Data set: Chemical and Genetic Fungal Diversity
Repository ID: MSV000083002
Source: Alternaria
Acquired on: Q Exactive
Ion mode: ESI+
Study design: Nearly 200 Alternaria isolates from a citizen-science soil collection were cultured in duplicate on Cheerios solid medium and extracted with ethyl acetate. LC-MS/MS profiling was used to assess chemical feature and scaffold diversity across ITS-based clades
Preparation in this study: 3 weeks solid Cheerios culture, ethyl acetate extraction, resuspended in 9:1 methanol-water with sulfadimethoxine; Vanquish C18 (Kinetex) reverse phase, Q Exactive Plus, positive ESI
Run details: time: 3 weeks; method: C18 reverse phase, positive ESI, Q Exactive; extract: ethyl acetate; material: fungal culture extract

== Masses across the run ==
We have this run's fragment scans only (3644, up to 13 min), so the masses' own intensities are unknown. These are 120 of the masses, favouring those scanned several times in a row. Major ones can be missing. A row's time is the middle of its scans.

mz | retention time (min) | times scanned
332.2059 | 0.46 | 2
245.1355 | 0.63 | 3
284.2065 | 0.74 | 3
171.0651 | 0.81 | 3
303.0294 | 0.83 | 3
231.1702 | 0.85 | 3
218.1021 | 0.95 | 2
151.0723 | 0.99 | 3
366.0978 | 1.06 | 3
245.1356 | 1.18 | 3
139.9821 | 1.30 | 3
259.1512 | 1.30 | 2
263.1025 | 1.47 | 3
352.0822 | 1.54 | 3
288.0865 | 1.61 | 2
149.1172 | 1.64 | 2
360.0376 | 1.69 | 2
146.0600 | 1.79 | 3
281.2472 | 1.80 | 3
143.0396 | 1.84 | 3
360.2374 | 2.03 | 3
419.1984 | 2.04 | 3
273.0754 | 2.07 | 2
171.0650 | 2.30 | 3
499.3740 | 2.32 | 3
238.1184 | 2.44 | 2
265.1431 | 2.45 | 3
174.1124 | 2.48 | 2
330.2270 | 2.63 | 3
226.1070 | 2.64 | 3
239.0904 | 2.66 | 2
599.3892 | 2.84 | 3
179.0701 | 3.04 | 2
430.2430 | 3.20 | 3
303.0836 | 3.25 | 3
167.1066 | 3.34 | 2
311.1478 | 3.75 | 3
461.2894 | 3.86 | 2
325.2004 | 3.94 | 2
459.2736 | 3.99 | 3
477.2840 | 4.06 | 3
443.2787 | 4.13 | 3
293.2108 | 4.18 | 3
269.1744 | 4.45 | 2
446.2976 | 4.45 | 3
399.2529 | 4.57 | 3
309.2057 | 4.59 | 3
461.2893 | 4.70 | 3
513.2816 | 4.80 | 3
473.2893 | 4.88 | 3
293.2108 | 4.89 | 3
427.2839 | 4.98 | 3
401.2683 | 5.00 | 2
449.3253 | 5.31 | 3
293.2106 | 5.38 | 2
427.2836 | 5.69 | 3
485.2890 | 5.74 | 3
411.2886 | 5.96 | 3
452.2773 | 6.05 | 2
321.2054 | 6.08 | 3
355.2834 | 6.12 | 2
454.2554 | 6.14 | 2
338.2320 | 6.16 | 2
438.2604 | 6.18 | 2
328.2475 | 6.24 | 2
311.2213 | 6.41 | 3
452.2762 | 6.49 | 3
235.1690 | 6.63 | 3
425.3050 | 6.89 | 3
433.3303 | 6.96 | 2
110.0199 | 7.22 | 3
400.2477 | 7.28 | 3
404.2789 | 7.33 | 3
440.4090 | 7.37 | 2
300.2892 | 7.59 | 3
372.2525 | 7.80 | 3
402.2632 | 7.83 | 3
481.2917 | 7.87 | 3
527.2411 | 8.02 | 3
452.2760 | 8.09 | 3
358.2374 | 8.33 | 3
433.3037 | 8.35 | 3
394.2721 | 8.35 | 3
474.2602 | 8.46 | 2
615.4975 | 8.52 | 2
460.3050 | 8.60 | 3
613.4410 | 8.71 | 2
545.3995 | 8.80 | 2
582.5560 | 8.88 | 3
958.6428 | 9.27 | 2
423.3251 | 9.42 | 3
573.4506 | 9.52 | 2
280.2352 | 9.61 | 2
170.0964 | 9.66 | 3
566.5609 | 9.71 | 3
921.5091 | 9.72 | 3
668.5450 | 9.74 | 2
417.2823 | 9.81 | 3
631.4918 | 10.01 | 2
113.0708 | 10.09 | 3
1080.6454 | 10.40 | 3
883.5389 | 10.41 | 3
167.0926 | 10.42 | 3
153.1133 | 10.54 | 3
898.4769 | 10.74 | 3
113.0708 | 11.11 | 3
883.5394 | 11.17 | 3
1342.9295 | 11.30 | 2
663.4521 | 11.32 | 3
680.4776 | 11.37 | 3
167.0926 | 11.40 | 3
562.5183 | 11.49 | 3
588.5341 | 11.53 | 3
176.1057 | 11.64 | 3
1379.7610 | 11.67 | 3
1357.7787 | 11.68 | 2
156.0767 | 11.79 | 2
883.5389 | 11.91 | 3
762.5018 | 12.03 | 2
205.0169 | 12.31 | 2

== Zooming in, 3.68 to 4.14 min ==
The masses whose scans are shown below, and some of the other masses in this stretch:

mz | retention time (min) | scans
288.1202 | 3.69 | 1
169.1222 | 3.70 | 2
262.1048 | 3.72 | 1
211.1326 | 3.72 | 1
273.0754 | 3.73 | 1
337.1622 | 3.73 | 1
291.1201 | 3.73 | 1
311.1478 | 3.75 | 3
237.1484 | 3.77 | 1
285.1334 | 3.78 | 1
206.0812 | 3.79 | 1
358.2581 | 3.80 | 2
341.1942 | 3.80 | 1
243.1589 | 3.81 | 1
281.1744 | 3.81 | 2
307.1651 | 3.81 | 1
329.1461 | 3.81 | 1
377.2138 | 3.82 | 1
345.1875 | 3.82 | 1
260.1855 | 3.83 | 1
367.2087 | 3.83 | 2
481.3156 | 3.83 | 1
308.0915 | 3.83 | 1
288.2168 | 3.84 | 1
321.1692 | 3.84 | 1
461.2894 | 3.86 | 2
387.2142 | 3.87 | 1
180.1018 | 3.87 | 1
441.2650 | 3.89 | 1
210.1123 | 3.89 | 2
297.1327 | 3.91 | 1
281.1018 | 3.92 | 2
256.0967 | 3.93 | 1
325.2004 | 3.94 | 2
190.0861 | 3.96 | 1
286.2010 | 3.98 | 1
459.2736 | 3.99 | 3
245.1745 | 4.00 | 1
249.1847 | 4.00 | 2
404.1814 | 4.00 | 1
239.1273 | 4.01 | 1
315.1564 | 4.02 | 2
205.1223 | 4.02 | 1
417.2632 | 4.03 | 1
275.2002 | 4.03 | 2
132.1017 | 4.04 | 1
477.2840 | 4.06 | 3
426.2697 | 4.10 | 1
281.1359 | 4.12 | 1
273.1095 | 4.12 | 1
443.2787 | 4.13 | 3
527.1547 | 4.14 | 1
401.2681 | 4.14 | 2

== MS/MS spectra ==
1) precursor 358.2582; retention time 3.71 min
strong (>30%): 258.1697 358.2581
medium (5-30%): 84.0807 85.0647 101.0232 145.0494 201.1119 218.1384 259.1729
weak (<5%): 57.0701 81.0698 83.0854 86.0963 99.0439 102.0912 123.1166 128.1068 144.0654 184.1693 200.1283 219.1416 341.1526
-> Likely formula C19H35NO5 ([M+H]+, ion C19H36NO5+).
Possible structures for C19H35NO5 [M+H]+ (probability): CCCCOC(=O)CCC(=O)OCCN1C(C)(C)CC(O)CC1(C)C (in silico) 0.20; CC(C)COC(=O)CCC(=O)OCCN1C(C)(C)CC(O)CC1(C)C (in silico) 0.03; something else 0.77
Peaks: 358.2581: precursor; 258.1697: C13H24NO4+; 218.1384: C10H20NO4+; 201.1119: C10H17O4+; 184.1693: C11H22NO+; 145.0494: C6H9O4+; 144.0654: C6H10NO3+; 123.1166: C9H15+; 102.0912: C5H12NO+; 101.0232: C4H5O3+; 85.0647: C5H9O+; 84.0807: C5H10N+

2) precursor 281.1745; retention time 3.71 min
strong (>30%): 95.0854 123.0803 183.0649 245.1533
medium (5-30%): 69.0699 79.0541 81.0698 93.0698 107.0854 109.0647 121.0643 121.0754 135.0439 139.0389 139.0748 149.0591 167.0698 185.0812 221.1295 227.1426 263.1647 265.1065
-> Precursor ion composition C16H25O4+; no structure assigned.
Peaks: 263.1647: C16H23O3+; 245.1533: C16H21O2+; 227.1426: C16H19O+; 185.0812: C9H13O4+; 183.0649: C9H11O4+; 167.0698: C9H11O3+; 149.0591: C9H9O2+; 139.0748: C8H11O2+; 139.0389: C7H7O3+; 135.0439: C8H7O2+; 123.0803: C8H11O+; 121.0643: C8H9O+; 109.0647: C7H9O+; 107.0854: C8H11+; 95.0854: C7H11+; 93.0698: C7H9+; 81.0698: C6H9+; 79.0541: C6H7+; 69.0699: C5H9+

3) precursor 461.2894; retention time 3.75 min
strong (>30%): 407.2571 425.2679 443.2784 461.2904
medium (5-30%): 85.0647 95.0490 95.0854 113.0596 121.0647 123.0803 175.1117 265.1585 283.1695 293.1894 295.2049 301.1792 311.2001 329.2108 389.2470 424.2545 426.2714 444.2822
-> Ion formula C27H41O6+; adduct and structure open.
Peaks: 461.2904: precursor; 443.2784: C27H39O5+; 425.2679: C27H37O4+; 407.2571: C27H35O3+; 389.2470: C27H33O2+; 329.2108: C21H29O3+; 311.2001: C21H27O2+; 301.1792: C19H25O3+; 295.2049: C21H27O+; 283.1695: C19H23O2+; 175.1117: C12H15O+; 123.0803: C8H11O+; 121.0647: C8H9O+; 113.0596: C6H9O2+; 95.0854: C7H11+; 95.0490: C6H7O+; 85.0647: C5H9O+

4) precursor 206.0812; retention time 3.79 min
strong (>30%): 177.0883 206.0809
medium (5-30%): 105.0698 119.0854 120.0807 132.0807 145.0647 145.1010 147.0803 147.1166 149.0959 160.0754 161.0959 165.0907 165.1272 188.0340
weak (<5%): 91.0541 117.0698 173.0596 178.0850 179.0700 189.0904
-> Ion formula probably C11H12NO3+.

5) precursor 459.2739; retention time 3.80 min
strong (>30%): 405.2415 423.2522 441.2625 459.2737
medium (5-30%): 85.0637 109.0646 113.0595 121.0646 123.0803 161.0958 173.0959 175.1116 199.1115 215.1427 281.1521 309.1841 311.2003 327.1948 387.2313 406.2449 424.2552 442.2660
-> Ion formula C27H39O6+; adduct and structure open. Class: Steroids and steroid derivatives.
Peaks: 459.2737: precursor; 441.2625: C27H37O5+; 423.2522: C27H35O4+; 405.2415: C27H33O3+; 387.2313: C27H31O2+; 327.1948: C21H27O3+; 311.2003: C21H27O2+; 309.1841: C21H25O2+; 215.1427: C15H19O+; 199.1115: C14H15O+; 175.1116: C12H15O+; 173.0959: C12H13O+; 161.0958: C11H13O+; 123.0803: C8H11O+; 121.0646: C8H9O+; 113.0595: C6H9O2+; 109.0646: C7H9O+

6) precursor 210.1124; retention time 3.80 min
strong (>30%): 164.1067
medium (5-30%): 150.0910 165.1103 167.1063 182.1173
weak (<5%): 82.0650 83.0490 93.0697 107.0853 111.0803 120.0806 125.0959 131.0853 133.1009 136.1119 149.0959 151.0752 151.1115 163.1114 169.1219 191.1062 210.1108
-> Ion formula C11H16NO3+; adduct and structure open.
Peaks: 210.1108: precursor; 182.1173: C10H16NO2+; 167.1063: C10H15O2+; 164.1067: C10H14NO+; 151.1115: C10H15O+; 150.0910: C9H12NO+

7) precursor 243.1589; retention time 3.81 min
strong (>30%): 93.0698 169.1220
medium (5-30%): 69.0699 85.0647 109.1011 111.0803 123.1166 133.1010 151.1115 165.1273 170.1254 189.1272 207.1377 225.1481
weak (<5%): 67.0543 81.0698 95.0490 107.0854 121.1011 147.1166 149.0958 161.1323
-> Likely formula C13H22O4 ([M+H]+, ion C13H23O4+).
Peaks: 225.1481: C13H21O3+; 207.1377: C13H19O2+; 189.1272: C13H17O+; 169.1220: C10H17O2+; 165.1273: C11H17O+; 151.1115: C10H15O+; 149.0958: C10H13O+; 133.1010: C10H13+; 123.1166: C9H15+; 111.0803: C7H11O+; 109.1011: C8H13+; 107.0854: C8H11+; 95.0490: C6H7O+; 93.0698: C7H9+; 85.0647: C5H9O+; 69.0699: C5H9+

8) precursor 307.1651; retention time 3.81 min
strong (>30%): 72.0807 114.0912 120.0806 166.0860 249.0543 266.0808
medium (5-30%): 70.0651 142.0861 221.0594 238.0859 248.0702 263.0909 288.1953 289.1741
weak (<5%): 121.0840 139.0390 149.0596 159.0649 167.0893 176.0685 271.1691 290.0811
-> Tentatively Acetyl-valyl-phenylalanine, CC(=O)NC(C(=O)NC(Cc1ccccc1)C(=O)O)C(C)C or a related isomer (C16H22N2O4, [M+H]+). Class: Carboxylic acids and derivatives.
Peaks: 166.0860: C9H12NO2+; 159.0649: C7H11O4+; 149.0596: C9H9O2+; 142.0861: C7H12NO2+; 120.0806: C8H10N+; 114.0912: C6H12NO+; 72.0807: C4H10N+; 70.0651: C4H8N+

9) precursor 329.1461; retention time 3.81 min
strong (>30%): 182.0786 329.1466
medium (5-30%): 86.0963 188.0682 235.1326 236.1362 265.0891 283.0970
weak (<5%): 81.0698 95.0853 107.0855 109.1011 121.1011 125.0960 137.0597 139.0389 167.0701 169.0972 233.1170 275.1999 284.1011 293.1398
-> Elutes with scan 8, and together they fit one molecule, C16H22N2O4, as [M+H]+ there and [M+Na]+ here. That would make the ion C16H22N2NaO4+.
Peaks: 329.1466: precursor; 235.1326: C14H19O3+; 233.1170: C14H17O3+; 188.0682: C9H11NNaO2+; 182.0786: C7H13NNaO3+; 169.0972: C8H13N2O2+; 167.0701: C9H11O3+; 139.0389: C7H7O3+; 137.0597: C8H9O2+; 125.0960: C8H13O+; 109.1011: C8H13+; 107.0855: C8H11+; 95.0853: C7H11+; 86.0963: C5H12N+; 81.0698: C6H9+

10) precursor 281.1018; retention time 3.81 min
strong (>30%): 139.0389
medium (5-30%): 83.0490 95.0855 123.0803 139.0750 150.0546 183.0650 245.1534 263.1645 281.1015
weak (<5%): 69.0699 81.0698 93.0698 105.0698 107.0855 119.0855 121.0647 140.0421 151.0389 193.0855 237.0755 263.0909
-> Likely formula C14H16O6 ([M+H]+, ion C14H17O6+).
Peaks: 281.1015: precursor; 237.0755: C12H13O5+; 183.0650: C9H11O4+; 151.0389: C8H7O3+; 139.0750: C8H11O2+; 139.0389: C7H7O3+; 123.0803: C8H11O+; 121.0647: C8H9O+; 95.0855: C7H11+; 83.0490: C5H7O+

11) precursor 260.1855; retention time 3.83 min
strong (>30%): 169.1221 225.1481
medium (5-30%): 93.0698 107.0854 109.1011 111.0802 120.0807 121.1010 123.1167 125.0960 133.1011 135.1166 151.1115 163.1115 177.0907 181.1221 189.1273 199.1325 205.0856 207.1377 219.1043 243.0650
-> Elutes with scan 7, and together they fit one molecule, C13H22O4, as [M+H]+ there and [M+NH4]+ here. So this ion is probably C13H26NO4+.
Peaks: 225.1481: C13H21O3+; 207.1377: C13H19O2+; 199.1325: C11H19O3+; 189.1273: C13H17O+; 181.1221: C11H17O2+; 169.1221: C10H17O2+; 163.1115: C11H15O+; 151.1115: C10H15O+; 135.1166: C10H15+; 133.1011: C10H13+; 125.0960: C8H13O+; 123.1167: C9H15+; 111.0802: C7H11O+; 109.1011: C8H13+; 107.0854: C8H11+; 93.0698: C7H9+

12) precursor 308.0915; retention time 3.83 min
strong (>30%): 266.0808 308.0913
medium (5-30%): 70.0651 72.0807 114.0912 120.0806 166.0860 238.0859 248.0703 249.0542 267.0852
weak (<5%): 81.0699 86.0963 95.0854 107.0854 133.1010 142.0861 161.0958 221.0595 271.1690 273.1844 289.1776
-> Ion formula C18H14NO4+; adduct and structure open.
Peaks: 308.0913: precursor; 266.0808: C16H12NO3+; 249.0542: C16H9O3+; 248.0703: C16H10NO2+; 238.0859: C15H12NO2+

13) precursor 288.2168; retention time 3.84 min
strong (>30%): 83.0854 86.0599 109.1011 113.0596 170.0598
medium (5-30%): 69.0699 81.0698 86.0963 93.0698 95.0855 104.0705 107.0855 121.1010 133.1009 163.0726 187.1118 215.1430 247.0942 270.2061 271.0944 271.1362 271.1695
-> Ion formula C15H30NO4+; adduct and structure open.
Peaks: 270.2061: C15H28NO3+; 133.1009: C10H13+; 113.0596: C6H9O2+; 109.1011: C8H13+; 107.0855: C8H11+; 104.0705: C4H10NO2+; 95.0855: C7H11+; 93.0698: C7H9+; 86.0963: C5H12N+; 86.0599: C4H8NO+; 83.0854: C6H11+; 81.0698: C6H9+; 69.0699: C5H9+

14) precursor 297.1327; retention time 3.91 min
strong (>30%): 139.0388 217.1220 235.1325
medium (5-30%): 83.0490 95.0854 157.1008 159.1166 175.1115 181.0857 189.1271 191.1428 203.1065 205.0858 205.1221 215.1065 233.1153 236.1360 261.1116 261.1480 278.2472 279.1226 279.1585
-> Likely formula C15H20O6 ([M+H]+, ion C15H21O6+).
Peaks: 279.1226: C15H19O5+; 261.1116: C15H17O4+; 235.1325: C14H19O3+; 217.1220: C14H17O2+; 215.1065: C14H15O2+; 205.1221: C13H17O2+; 205.0858: C12H13O3+; 203.1065: C13H15O2+; 191.1428: C13H19O+; 189.1271: C13H17O+; 181.0857: C10H13O3+; 175.1115: C12H15O+; 159.1166: C12H15+; 157.1008: C12H13+; 139.0388: C7H7O3+; 95.0854: C7H11+; 83.0490: C5H7O+

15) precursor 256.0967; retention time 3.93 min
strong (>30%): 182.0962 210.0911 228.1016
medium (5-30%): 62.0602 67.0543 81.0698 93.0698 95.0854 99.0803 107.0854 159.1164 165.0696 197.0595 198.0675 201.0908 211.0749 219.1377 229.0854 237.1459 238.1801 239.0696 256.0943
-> Ion formula C15H14NO3+; adduct and structure open.
Peaks: 256.0943: precursor; 239.0696: C15H11O3+; 229.0854: C14H13O3+; 228.1016: C14H14NO2+; 211.0749: C14H11O2+; 210.0911: C14H12NO+; 201.0908: C13H13O2+; 197.0595: C13H9O2+; 182.0962: C13H12N+; 165.0696: C13H9+; 93.0698: C7H9+; 81.0698: C6H9+; 67.0543: C5H7+

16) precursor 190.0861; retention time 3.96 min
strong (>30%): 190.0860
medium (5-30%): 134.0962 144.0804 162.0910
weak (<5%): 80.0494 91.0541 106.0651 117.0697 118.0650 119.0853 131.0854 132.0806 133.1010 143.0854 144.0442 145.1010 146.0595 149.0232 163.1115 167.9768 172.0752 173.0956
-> Ion formula C11H12NO2+; adduct and structure open.
Peaks: 190.0860: precursor; 172.0752: C11H10NO+; 162.0910: C10H12NO+; 146.0595: C9H8NO+; 144.0804: C10H10N+; 144.0442: C9H6NO+; 134.0962: C9H12N+; 132.0806: C9H10N+; 131.0854: C10H11+; 119.0853: C9H11+; 118.0650: C8H8N+; 117.0697: C9H9+; 106.0651: C7H8N+; 91.0541: C7H7+; 80.0494: C5H6N+

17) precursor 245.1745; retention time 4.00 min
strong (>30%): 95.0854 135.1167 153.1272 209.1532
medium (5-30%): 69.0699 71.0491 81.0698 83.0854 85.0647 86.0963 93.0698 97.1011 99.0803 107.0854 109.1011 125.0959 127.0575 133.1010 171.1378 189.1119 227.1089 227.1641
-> Losses from the precursor: H2O to 227.1641, 2 H2O to 209.1532, C4H8 to 189.1119. By mass alone: 171.1378 C10H19O2+, 153.1272 C10H17O+, 125.0959 C8H13O+, 109.1011 C8H13+, 99.0803 C6H11O+, 97.1011 C7H13+, 95.0854 C7H11+, 86.0963 C5H12N+, 85.0647 C5H9O+, 83.0854 C6H11+, 81.0698 C6H9+, 71.0491 C4H7O+, 69.0699 C5H9+.

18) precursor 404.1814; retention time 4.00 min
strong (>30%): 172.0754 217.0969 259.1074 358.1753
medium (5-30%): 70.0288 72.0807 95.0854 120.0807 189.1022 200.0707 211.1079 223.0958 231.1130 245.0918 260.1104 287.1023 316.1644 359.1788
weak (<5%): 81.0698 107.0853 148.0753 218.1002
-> Likely formula C20H25N3O6 ([M+H]+, ion C20H26N3O6+).
Peaks: 358.1753: C19H24N3O4+; 316.1644: C17H22N3O3+; 287.1023: C15H15N2O4+; 259.1074: C14H15N2O3+; 245.0918: C13H13N2O3+; 231.1130: C13H15N2O2+; 223.0958: C12H15O4+; 217.0969: C12H13N2O2+; 211.1079: C10H15N2O3+; 200.0707: C12H10NO2+; 189.1022: C11H13N2O+; 172.0754: C11H10NO+; 148.0753: C9H10NO+; 120.0807: C8H10N+; 107.0853: C8H11+; 95.0854: C7H11+; 81.0698: C6H9+; 72.0807: C4H10N+; 70.0288: C3H4NO+

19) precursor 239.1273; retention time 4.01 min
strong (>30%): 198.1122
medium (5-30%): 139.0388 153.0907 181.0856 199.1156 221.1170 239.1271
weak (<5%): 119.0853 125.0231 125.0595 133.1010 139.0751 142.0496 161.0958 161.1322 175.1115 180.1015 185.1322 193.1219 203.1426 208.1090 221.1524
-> Likely formula C13H18O4 ([M+H]+, ion C13H19O4+). Some main peaks are unassigned, so the spectrum may be mixed.

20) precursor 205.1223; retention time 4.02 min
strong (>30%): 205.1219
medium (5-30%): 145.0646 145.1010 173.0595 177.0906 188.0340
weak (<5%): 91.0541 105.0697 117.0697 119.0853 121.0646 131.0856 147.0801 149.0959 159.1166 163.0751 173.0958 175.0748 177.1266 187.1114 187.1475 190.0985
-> Ion formula C13H17O2+; adduct and structure open.
Peaks: 205.1219: precursor; 190.0985: C12H14O2+•; 187.1114: C13H15O+; 177.1266: C12H17O+; 177.0906: C11H13O2+; 175.0748: C11H11O2+; 173.0958: C12H13O+; 163.0751: C10H11O2+; 159.1166: C12H15+; 149.0959: C10H13O+; 147.0801: C10H11O+; 145.1010: C11H13+; 145.0646: C10H9O+; 131.0856: C10H11+; 121.0646: C8H9O+; 119.0853: C9H11+; 117.0697: C9H9+; 105.0697: C8H9+; 91.0541: C7H7+

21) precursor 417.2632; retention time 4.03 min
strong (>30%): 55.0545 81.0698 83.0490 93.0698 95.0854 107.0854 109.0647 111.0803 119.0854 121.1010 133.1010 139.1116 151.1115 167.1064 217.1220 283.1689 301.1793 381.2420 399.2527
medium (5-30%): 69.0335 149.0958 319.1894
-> Ion formula probably C25H37O5+.
Peaks: 399.2527: C25H35O4+; 381.2420: C25H33O3+; 319.1894: C19H27O4+; 301.1793: C19H25O3+; 283.1689: C19H23O2+; 217.1220: C14H17O2+; 167.1064: C10H15O2+; 151.1115: C10H15O+; 149.0958: C10H13O+; 139.1116: C9H15O+; 133.1010: C10H13+; 119.0854: C9H11+; 111.0803: C7H11O+; 109.0647: C7H9O+; 107.0854: C8H11+; 95.0854: C7H11+; 93.0698: C7H9+; 83.0490: C5H7O+; 81.0698: C6H9+; 69.0335: C4H5O+; 55.0545: C4H7+

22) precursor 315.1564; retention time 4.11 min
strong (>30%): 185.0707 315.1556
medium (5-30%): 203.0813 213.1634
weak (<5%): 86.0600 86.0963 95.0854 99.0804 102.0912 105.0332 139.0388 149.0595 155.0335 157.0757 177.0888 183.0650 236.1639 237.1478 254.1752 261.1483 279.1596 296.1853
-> Ion formula probably C17H24NaO4+. Another ion of the same compound would help confirm this.

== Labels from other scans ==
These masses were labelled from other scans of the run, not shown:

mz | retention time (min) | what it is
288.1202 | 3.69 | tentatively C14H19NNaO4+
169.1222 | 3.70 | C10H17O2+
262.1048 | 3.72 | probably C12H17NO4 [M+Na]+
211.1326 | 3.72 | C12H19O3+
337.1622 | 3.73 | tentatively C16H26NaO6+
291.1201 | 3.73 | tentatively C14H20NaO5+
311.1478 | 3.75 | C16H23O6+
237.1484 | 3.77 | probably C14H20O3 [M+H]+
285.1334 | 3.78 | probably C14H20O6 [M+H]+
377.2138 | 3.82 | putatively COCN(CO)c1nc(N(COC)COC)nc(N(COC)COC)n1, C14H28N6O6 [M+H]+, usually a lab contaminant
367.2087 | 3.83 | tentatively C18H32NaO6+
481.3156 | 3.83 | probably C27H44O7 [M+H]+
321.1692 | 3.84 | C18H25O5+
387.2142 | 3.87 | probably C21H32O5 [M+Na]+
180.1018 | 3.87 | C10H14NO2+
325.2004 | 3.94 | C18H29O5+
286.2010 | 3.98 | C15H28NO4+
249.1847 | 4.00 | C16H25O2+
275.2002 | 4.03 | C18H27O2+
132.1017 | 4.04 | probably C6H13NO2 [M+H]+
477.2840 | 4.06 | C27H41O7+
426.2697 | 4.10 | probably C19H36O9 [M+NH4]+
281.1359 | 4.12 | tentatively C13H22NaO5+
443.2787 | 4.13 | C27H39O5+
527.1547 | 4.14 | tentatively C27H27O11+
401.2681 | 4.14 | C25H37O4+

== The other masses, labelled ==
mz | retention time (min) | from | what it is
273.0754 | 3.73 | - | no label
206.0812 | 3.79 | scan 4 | tentatively C11H12NO3+
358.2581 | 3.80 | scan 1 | probably C19H35NO5 [M+H]+
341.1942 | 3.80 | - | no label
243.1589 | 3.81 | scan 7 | probably C13H22O4 [M+H]+
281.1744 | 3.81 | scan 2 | C16H25O4+
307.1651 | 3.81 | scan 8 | tentatively Acetyl-valyl-phenylalanine or an isomer, C16H22N2O4 [M+H]+
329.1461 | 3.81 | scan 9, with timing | probably [M+Na]+ of the molecule that gives 307.1651 (tentatively Acetyl-valyl-phenylalanine or an isomer)
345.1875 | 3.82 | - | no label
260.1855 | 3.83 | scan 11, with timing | probably [M+NH4]+ of the molecule that gives 243.1589 (C13H22O4)
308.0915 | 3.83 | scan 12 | C18H14NO4+
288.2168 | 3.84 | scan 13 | C15H30NO4+
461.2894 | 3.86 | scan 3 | C27H41O6+
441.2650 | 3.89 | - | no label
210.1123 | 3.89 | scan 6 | C11H16NO3+
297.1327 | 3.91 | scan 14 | probably C15H20O6 [M+H]+
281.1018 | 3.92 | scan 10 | probably C14H16O6 [M+H]+
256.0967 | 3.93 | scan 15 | C15H14NO3+
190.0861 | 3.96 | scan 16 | C11H12NO2+
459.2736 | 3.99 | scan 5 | C27H39O6+
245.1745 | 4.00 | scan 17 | no label
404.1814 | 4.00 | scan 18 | probably C20H25N3O6 [M+H]+
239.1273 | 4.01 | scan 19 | probably C13H18O4 [M+H]+ (the spectrum may be mixed)
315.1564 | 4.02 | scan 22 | tentatively C17H24NaO4+
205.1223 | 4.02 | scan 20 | C13H17O2+
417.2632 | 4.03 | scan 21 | tentatively C25H37O5+
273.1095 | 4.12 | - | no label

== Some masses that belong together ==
- At 3.81 min, 2 masses probably come from one molecule, C13H22O4: 243.1589 [M+H]+ and 260.1855 [M+NH4]+.
- At 3.81 min, 2 masses probably come from one molecule, tentatively Acetyl-valyl-phenylalanine or an isomer (C16H22N2O4): 307.1651 [M+H]+ and 329.1461 [M+Na]+.